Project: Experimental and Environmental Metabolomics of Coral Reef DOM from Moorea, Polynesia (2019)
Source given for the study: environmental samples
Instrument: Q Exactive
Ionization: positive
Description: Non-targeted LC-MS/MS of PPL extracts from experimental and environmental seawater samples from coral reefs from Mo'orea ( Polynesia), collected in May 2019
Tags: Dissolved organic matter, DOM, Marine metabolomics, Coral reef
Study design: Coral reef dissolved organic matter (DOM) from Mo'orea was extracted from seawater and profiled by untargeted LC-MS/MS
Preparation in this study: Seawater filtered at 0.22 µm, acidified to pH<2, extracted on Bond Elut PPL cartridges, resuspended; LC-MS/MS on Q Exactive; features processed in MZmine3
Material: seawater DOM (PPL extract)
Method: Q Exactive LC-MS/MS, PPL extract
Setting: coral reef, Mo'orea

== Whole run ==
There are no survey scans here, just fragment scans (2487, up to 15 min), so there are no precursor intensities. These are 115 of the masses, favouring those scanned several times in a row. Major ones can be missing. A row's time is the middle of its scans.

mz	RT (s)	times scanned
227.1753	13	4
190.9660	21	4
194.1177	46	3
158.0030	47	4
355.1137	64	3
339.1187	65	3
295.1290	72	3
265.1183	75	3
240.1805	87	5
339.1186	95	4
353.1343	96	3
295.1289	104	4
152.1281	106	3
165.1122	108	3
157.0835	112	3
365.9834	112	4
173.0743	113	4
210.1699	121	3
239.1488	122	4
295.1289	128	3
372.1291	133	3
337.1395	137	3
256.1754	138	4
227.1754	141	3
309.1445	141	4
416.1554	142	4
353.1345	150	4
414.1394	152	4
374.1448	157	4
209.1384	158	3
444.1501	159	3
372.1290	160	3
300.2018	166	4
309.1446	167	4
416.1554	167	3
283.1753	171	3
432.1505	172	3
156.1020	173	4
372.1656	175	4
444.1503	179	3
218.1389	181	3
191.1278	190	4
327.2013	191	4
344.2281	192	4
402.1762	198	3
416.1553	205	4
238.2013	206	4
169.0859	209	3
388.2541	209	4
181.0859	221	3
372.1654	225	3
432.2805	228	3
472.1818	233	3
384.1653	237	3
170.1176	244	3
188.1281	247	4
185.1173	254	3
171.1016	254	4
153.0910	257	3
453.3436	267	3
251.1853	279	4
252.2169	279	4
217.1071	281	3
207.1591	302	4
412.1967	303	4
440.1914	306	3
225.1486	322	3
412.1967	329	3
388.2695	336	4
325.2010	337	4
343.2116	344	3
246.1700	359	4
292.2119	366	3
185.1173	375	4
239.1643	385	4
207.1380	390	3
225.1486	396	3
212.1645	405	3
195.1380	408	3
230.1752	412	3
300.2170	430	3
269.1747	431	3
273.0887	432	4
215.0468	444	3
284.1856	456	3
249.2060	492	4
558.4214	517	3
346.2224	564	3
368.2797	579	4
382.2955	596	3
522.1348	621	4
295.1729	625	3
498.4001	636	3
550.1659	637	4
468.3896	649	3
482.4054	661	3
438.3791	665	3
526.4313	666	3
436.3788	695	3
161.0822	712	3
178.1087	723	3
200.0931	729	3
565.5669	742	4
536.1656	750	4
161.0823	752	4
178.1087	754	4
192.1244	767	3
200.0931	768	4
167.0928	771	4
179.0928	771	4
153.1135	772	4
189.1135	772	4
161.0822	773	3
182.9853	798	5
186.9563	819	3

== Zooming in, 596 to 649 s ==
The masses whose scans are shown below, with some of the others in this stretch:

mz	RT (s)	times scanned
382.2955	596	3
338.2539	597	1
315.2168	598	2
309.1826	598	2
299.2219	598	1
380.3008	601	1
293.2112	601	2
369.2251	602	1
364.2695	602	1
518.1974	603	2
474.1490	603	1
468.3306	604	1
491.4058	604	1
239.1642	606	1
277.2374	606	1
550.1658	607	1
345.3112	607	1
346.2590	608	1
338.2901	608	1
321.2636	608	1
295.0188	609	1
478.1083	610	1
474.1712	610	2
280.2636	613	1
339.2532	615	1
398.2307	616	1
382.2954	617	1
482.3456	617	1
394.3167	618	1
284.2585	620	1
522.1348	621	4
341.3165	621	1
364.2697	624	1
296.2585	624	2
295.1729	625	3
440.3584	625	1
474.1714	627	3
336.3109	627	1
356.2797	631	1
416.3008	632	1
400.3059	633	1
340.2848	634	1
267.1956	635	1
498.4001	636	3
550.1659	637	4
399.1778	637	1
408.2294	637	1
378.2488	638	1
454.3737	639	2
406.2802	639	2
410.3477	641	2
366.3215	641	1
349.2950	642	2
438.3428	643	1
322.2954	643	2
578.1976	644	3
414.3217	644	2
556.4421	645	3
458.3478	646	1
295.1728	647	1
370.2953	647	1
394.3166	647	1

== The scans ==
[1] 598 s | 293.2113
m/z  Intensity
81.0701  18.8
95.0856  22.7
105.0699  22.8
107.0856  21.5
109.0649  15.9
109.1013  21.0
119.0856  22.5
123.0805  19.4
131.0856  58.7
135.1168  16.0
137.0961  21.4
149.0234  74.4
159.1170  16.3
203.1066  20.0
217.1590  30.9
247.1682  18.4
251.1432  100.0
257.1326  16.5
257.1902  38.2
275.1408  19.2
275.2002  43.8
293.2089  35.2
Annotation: Likely formula C18H28O3 ([M+H]+, ion C18H29O3+). Estimated probability 0.87.

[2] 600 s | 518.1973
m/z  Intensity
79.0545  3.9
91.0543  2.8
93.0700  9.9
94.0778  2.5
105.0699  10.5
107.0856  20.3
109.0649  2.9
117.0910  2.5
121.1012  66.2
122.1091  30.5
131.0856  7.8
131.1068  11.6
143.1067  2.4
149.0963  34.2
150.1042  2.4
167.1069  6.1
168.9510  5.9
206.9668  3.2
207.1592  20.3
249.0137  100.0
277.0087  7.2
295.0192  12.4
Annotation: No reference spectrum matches. Candidate ion formulas, none certain: C23H37NO8PS+, score 0.10. By mass alone: 149.0963 C10H13O+, 131.1068 C7H15O2+, 121.1012 C9H13+, 107.0856 C8H11+, 105.0699 C8H9+.

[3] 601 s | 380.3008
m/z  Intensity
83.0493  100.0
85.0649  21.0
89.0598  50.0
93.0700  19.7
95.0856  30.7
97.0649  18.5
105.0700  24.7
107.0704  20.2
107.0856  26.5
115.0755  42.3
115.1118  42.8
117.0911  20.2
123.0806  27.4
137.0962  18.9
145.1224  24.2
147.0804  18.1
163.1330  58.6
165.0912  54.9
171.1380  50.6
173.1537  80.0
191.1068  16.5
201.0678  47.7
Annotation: Likely formula C19H38O6 ([M+NH4]+, ion C19H42NO6+). This scan alone may not settle the call. Estimated probability 0.88.

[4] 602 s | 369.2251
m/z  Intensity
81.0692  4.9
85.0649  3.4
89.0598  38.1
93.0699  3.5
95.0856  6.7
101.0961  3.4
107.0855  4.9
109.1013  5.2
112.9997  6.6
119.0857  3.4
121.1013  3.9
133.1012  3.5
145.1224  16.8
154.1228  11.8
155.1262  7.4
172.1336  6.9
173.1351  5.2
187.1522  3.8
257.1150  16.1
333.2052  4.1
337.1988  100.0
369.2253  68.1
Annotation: Likely formula C18H34O6 ([M+Na]+, ion C18H34NaO6+). Estimated probability 0.71.

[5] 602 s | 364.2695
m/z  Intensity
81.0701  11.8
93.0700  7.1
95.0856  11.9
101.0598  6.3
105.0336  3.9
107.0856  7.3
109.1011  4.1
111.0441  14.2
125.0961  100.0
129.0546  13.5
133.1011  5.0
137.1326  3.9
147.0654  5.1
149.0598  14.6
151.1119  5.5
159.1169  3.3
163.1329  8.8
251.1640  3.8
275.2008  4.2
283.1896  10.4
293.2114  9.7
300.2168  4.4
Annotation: Appears at about the same time as scan 4, and together they fit one molecule, C18H34O6, as [M+Na]+ there and [M+NH4]+ here. The ion is then C18H38NO6+.

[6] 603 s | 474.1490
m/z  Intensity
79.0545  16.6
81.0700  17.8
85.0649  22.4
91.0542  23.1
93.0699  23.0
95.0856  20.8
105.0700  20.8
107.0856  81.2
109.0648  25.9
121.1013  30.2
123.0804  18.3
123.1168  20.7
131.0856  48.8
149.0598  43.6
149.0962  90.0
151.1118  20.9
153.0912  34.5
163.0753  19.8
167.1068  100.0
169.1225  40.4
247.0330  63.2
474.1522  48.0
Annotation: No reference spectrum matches. Candidate ion formulas, none certain: C34H20NO2+, score 0.71. By mass alone: 169.1225 C10H17O2+, 167.1068 C10H15O2+, 149.0962 C10H13O+, 131.0856 C10H11+, 107.0856 C8H11+.

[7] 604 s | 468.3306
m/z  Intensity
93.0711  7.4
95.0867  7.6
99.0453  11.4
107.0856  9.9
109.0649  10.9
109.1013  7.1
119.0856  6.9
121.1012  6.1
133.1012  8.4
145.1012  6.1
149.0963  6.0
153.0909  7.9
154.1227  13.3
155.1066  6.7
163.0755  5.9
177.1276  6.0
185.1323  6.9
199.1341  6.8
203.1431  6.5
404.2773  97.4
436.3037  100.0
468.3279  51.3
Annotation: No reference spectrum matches. Formula: undetermined. Mass differences fit CH4O to 436.3037. By mass alone: 154.1227 C9H16NO+, 133.1012 C10H13+, 109.1013 C8H13+, 109.0649 C7H9O+, 107.0856 C8H11+.

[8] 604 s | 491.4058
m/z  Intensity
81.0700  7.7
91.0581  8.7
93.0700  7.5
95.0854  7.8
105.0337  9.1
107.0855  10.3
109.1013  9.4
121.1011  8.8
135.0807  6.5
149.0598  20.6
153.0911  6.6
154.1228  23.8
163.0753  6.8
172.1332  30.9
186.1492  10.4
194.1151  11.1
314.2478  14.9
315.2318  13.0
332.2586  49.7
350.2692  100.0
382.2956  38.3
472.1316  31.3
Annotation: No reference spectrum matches. Formula: undetermined. By mass alone: 172.1332 C9H18NO2+, 154.1228 C9H16NO+, 121.1011 C9H13+, 109.1013 C8H13+, 107.0855 C8H11+.

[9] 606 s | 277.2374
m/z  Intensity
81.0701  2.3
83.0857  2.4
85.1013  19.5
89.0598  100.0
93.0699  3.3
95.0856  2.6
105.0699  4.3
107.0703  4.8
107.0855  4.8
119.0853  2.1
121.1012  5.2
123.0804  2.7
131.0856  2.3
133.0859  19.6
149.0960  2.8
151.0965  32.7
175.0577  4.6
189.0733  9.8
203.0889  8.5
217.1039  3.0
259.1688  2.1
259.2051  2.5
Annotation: Likely 2-[2-(2-nonoxyethoxy)ethoxy]ethanol, CCCCCCCCCOCCOCCOCCO (C15H32O4, [M+H]+). Estimated probability 0.71. Likely class: Organooxygen compounds.
Ranked candidates for C15H32O4 [M+H]+:
- 2-[2-(2-nonoxyethoxy)ethoxy]ethanol, CCCCCCCCCOCCOCCOCCO: 0.71
- 2-[2-[2-(2-methyloctoxy)ethoxy]ethoxy]ethanol, CCCCCCC(C)COCCOCCOCCO: 0.03
- not listed: 0.26

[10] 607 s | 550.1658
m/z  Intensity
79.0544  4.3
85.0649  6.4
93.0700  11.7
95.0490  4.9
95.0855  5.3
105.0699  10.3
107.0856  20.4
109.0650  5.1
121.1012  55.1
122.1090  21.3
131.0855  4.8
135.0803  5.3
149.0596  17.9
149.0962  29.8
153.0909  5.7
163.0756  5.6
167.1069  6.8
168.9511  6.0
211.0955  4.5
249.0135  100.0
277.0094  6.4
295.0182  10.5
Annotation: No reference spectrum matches. Candidate ion formulas, none certain: C28H33KNO6S+, score 0.10. By mass alone: 149.0962 C10H13O+, 121.1012 C9H13+, 107.0856 C8H11+, 105.0699 C8H9+, 93.0700 C7H9+.

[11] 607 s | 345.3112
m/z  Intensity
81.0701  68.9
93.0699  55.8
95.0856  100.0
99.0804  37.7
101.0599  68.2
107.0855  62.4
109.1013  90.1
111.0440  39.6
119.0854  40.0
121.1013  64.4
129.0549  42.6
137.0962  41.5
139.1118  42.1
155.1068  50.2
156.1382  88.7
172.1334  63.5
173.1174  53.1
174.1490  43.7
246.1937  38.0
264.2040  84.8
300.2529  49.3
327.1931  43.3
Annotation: Tentative composition C19H41N2O3+. Another ion of the same compound would help confirm this. Estimated probability 0.77.

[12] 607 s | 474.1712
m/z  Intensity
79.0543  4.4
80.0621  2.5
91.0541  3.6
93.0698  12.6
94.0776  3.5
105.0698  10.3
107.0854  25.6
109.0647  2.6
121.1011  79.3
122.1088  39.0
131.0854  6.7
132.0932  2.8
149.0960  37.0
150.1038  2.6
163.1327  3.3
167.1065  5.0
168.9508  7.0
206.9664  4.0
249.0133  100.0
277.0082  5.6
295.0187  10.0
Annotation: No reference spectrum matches. Formula: undetermined. By mass alone: 149.0960 C10H13O+, 121.1011 C9H13+, 107.0854 C8H11+, 105.0698 C8H9+, 93.0698 C7H9+.

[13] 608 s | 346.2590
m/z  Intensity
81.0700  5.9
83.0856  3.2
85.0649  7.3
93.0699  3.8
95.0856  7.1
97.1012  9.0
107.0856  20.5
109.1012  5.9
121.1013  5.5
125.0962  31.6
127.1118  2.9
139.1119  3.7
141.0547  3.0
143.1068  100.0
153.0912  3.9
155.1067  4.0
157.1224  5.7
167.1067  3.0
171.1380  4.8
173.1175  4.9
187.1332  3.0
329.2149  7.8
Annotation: Likely formula C18H32O5 ([M+NH4]+, ion C18H36NO5+). Estimated probability 0.80.

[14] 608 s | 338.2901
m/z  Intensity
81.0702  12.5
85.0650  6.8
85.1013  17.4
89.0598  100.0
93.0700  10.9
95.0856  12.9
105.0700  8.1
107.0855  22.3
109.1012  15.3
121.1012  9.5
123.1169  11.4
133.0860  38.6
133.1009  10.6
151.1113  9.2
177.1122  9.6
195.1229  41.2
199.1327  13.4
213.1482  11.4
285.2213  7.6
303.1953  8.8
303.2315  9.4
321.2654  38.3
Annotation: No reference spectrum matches. Formula: undetermined. By mass alone: 133.0860 C6H13O3+, 109.1012 C8H13+, 107.0855 C8H11+, 89.0598 C4H9O2+, 85.1013 C6H13+. Possible markers: 133.0860 (polyethylene glycol unit), 89.0598 (polyethylene glycol unit).

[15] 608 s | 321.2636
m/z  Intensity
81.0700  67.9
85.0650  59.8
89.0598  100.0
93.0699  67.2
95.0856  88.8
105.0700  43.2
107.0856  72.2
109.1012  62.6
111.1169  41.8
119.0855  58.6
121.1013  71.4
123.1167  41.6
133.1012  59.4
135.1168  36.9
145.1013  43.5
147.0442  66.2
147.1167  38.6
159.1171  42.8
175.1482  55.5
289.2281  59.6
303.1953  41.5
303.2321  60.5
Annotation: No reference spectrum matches. Candidate ion formulas, none certain: C17H37O5+, score 0.63. Top candidate: [M+H]+ of C17H36O5. By mass alone: 121.1013 C9H13+, 107.0856 C8H11+, 95.0856 C7H11+, 89.0598 C4H9O2+, 81.0700 C6H9+. Possible markers: 89.0598 (polyethylene glycol unit).

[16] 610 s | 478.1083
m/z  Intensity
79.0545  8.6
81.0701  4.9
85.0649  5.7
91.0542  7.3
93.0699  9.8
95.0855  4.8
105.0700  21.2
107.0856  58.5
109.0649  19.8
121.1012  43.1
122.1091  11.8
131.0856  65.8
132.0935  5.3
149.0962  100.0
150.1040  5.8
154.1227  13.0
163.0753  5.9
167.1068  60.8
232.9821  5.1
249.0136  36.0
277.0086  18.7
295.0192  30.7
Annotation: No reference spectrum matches. Candidate ion formulas, none certain: C16H26NNaO12P+, score 0.22. By mass alone: 167.1068 C10H15O2+, 149.0962 C10H13O+, 131.0856 C10H11+, 121.1012 C9H13+, 107.0856 C8H11+.

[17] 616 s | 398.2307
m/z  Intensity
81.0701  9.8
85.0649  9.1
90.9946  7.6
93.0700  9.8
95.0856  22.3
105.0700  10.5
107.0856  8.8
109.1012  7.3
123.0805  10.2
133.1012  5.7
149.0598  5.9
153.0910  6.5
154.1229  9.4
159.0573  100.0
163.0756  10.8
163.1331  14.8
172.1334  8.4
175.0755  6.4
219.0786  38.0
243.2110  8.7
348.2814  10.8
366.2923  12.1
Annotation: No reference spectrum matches. Formula: undetermined. By mass alone: 163.1331 C8H19O3+, 123.0805 C8H11O+, 105.0700 C8H9+, 95.0856 C7H11+, 81.0701 C6H9+.

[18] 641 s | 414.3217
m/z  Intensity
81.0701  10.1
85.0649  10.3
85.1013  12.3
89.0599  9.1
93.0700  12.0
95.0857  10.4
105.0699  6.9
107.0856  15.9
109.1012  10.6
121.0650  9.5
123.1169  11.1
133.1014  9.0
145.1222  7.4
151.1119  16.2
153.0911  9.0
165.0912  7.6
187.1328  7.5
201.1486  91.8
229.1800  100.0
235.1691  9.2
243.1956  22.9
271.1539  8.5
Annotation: Composition C23H44NO5+; not identified further. Estimated probability 0.95.

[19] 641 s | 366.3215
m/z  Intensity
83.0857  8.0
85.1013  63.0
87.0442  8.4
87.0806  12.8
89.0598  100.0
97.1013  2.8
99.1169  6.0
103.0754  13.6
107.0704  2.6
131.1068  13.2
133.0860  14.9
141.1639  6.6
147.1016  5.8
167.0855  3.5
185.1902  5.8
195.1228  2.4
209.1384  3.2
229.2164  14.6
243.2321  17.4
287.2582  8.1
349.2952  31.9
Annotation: Likely formula C19H40O5 ([M+NH4]+, ion C19H44NO5+). Estimated probability 0.99. Likely class: Organooxygen compounds.

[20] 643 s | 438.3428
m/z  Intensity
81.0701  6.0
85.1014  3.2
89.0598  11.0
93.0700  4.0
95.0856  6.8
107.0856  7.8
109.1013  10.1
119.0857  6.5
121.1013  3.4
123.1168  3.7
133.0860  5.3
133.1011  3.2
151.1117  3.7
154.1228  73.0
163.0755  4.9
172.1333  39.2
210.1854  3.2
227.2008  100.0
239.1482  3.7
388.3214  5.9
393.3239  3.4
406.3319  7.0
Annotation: Composition C22H48NO7+; not identified further. Estimated probability 1.00. Likely class: Fatty Acyls.

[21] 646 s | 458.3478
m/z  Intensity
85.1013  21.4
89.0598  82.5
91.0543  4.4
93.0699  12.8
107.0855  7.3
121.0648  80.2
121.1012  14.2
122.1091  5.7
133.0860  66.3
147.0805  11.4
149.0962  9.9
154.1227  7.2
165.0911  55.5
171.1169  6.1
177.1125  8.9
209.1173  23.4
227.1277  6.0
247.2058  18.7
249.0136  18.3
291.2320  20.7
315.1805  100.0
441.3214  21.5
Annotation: Composition C25H48NO6+; not identified further. Estimated probability 1.00. Likely class: Benzene and substituted derivatives.

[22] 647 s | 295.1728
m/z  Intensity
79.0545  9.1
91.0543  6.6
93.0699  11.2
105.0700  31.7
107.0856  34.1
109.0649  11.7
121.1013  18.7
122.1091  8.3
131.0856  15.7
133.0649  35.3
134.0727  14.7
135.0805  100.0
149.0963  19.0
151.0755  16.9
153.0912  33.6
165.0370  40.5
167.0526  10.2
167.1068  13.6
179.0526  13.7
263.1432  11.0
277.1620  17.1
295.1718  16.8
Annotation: Composition C17H27O2S+; not identified further. Estimated probability 0.91.

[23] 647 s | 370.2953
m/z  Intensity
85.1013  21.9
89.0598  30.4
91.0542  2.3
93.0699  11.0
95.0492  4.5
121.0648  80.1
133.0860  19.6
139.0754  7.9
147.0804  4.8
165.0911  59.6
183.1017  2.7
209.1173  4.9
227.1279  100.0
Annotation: Likely formula C21H36O4 ([M+NH4]+, ion C21H40NO4+). Estimated probability 0.99. Likely class: Phenol ethers.
Ranked candidates for C21H36O4 [M+NH4]+:
- CCCCCCC(C)(C)c1ccc(OCCOCCOCCO)cc1: 0.29
- not listed: 0.71

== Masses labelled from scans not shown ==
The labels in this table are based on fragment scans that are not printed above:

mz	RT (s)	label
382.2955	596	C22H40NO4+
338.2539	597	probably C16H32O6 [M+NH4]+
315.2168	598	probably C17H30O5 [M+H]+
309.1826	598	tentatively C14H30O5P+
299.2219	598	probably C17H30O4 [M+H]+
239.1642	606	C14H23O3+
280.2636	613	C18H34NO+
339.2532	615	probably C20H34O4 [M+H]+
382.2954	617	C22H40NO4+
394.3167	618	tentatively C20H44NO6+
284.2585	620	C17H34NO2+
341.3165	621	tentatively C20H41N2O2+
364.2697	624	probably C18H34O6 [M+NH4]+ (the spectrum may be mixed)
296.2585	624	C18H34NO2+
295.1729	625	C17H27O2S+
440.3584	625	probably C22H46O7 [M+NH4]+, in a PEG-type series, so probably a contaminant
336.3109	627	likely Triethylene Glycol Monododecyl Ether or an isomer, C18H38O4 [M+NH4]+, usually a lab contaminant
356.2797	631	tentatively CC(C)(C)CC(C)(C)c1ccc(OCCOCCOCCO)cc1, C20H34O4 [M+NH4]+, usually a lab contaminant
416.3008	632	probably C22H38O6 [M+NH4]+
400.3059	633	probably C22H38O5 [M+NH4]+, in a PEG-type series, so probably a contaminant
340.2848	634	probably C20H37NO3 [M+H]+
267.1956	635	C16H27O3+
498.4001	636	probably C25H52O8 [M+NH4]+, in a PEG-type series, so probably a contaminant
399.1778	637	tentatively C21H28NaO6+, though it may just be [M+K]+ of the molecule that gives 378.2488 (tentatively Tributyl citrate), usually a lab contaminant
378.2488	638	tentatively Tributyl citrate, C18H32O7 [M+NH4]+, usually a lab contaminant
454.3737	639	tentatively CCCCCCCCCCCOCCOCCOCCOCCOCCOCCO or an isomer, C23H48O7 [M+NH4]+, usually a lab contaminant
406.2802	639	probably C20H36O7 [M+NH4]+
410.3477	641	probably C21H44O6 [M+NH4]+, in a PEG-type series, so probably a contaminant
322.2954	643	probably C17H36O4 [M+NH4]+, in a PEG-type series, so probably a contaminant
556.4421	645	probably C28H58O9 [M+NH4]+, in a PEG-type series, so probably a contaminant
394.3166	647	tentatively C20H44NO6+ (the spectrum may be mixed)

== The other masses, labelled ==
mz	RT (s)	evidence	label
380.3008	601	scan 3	probably C19H38O6 [M+NH4]+
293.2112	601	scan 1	probably C18H28O3 [M+H]+
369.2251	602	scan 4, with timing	probably [M+Na]+ of the molecule that gives 364.2695 (C18H34O6)
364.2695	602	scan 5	probably C18H34O6 [M+NH4]+
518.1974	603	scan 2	no label
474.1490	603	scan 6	no label
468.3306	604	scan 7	no label
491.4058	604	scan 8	no label
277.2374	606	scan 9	likely 2-[2-(2-nonoxyethoxy)ethoxy]ethanol, C15H32O4 [M+H]+, usually a lab contaminant
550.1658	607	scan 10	no label
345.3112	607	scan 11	tentatively C19H41N2O3+
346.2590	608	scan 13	probably C18H32O5 [M+NH4]+
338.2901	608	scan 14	no label
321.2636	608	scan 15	no label
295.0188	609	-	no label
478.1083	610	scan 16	no label
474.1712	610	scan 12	no label
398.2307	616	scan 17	no label
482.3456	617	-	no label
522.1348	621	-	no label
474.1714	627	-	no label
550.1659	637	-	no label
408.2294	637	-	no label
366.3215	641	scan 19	probably C19H40O5 [M+NH4]+, in a PEG-type series, so probably a contaminant
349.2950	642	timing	probably [M+H]+ of the molecule that gives 366.3215 (C19H40O5), in a PEG-type series, so probably a contaminant
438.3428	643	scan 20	C22H48NO7+
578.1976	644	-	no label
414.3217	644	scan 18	C23H44NO5+, in a PEG-type series, so probably a contaminant
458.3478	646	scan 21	C25H48NO6+, in a PEG-type series, so probably a contaminant
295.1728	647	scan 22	C17H27O2S+
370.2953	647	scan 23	probably C21H36O4 [M+NH4]+, in a PEG-type series, so probably a contaminant

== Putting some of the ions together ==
- At 602 s, 2 masses probably come from one molecule, C18H34O6: 364.2695 [M+NH4]+ and 369.2251 [M+Na]+.
- At 641 s, 2 masses probably come from one molecule, C19H40O5, in a PEG-type series, so probably a contaminant: 366.3215 [M+NH4]+ and 349.2950 [M+H]+.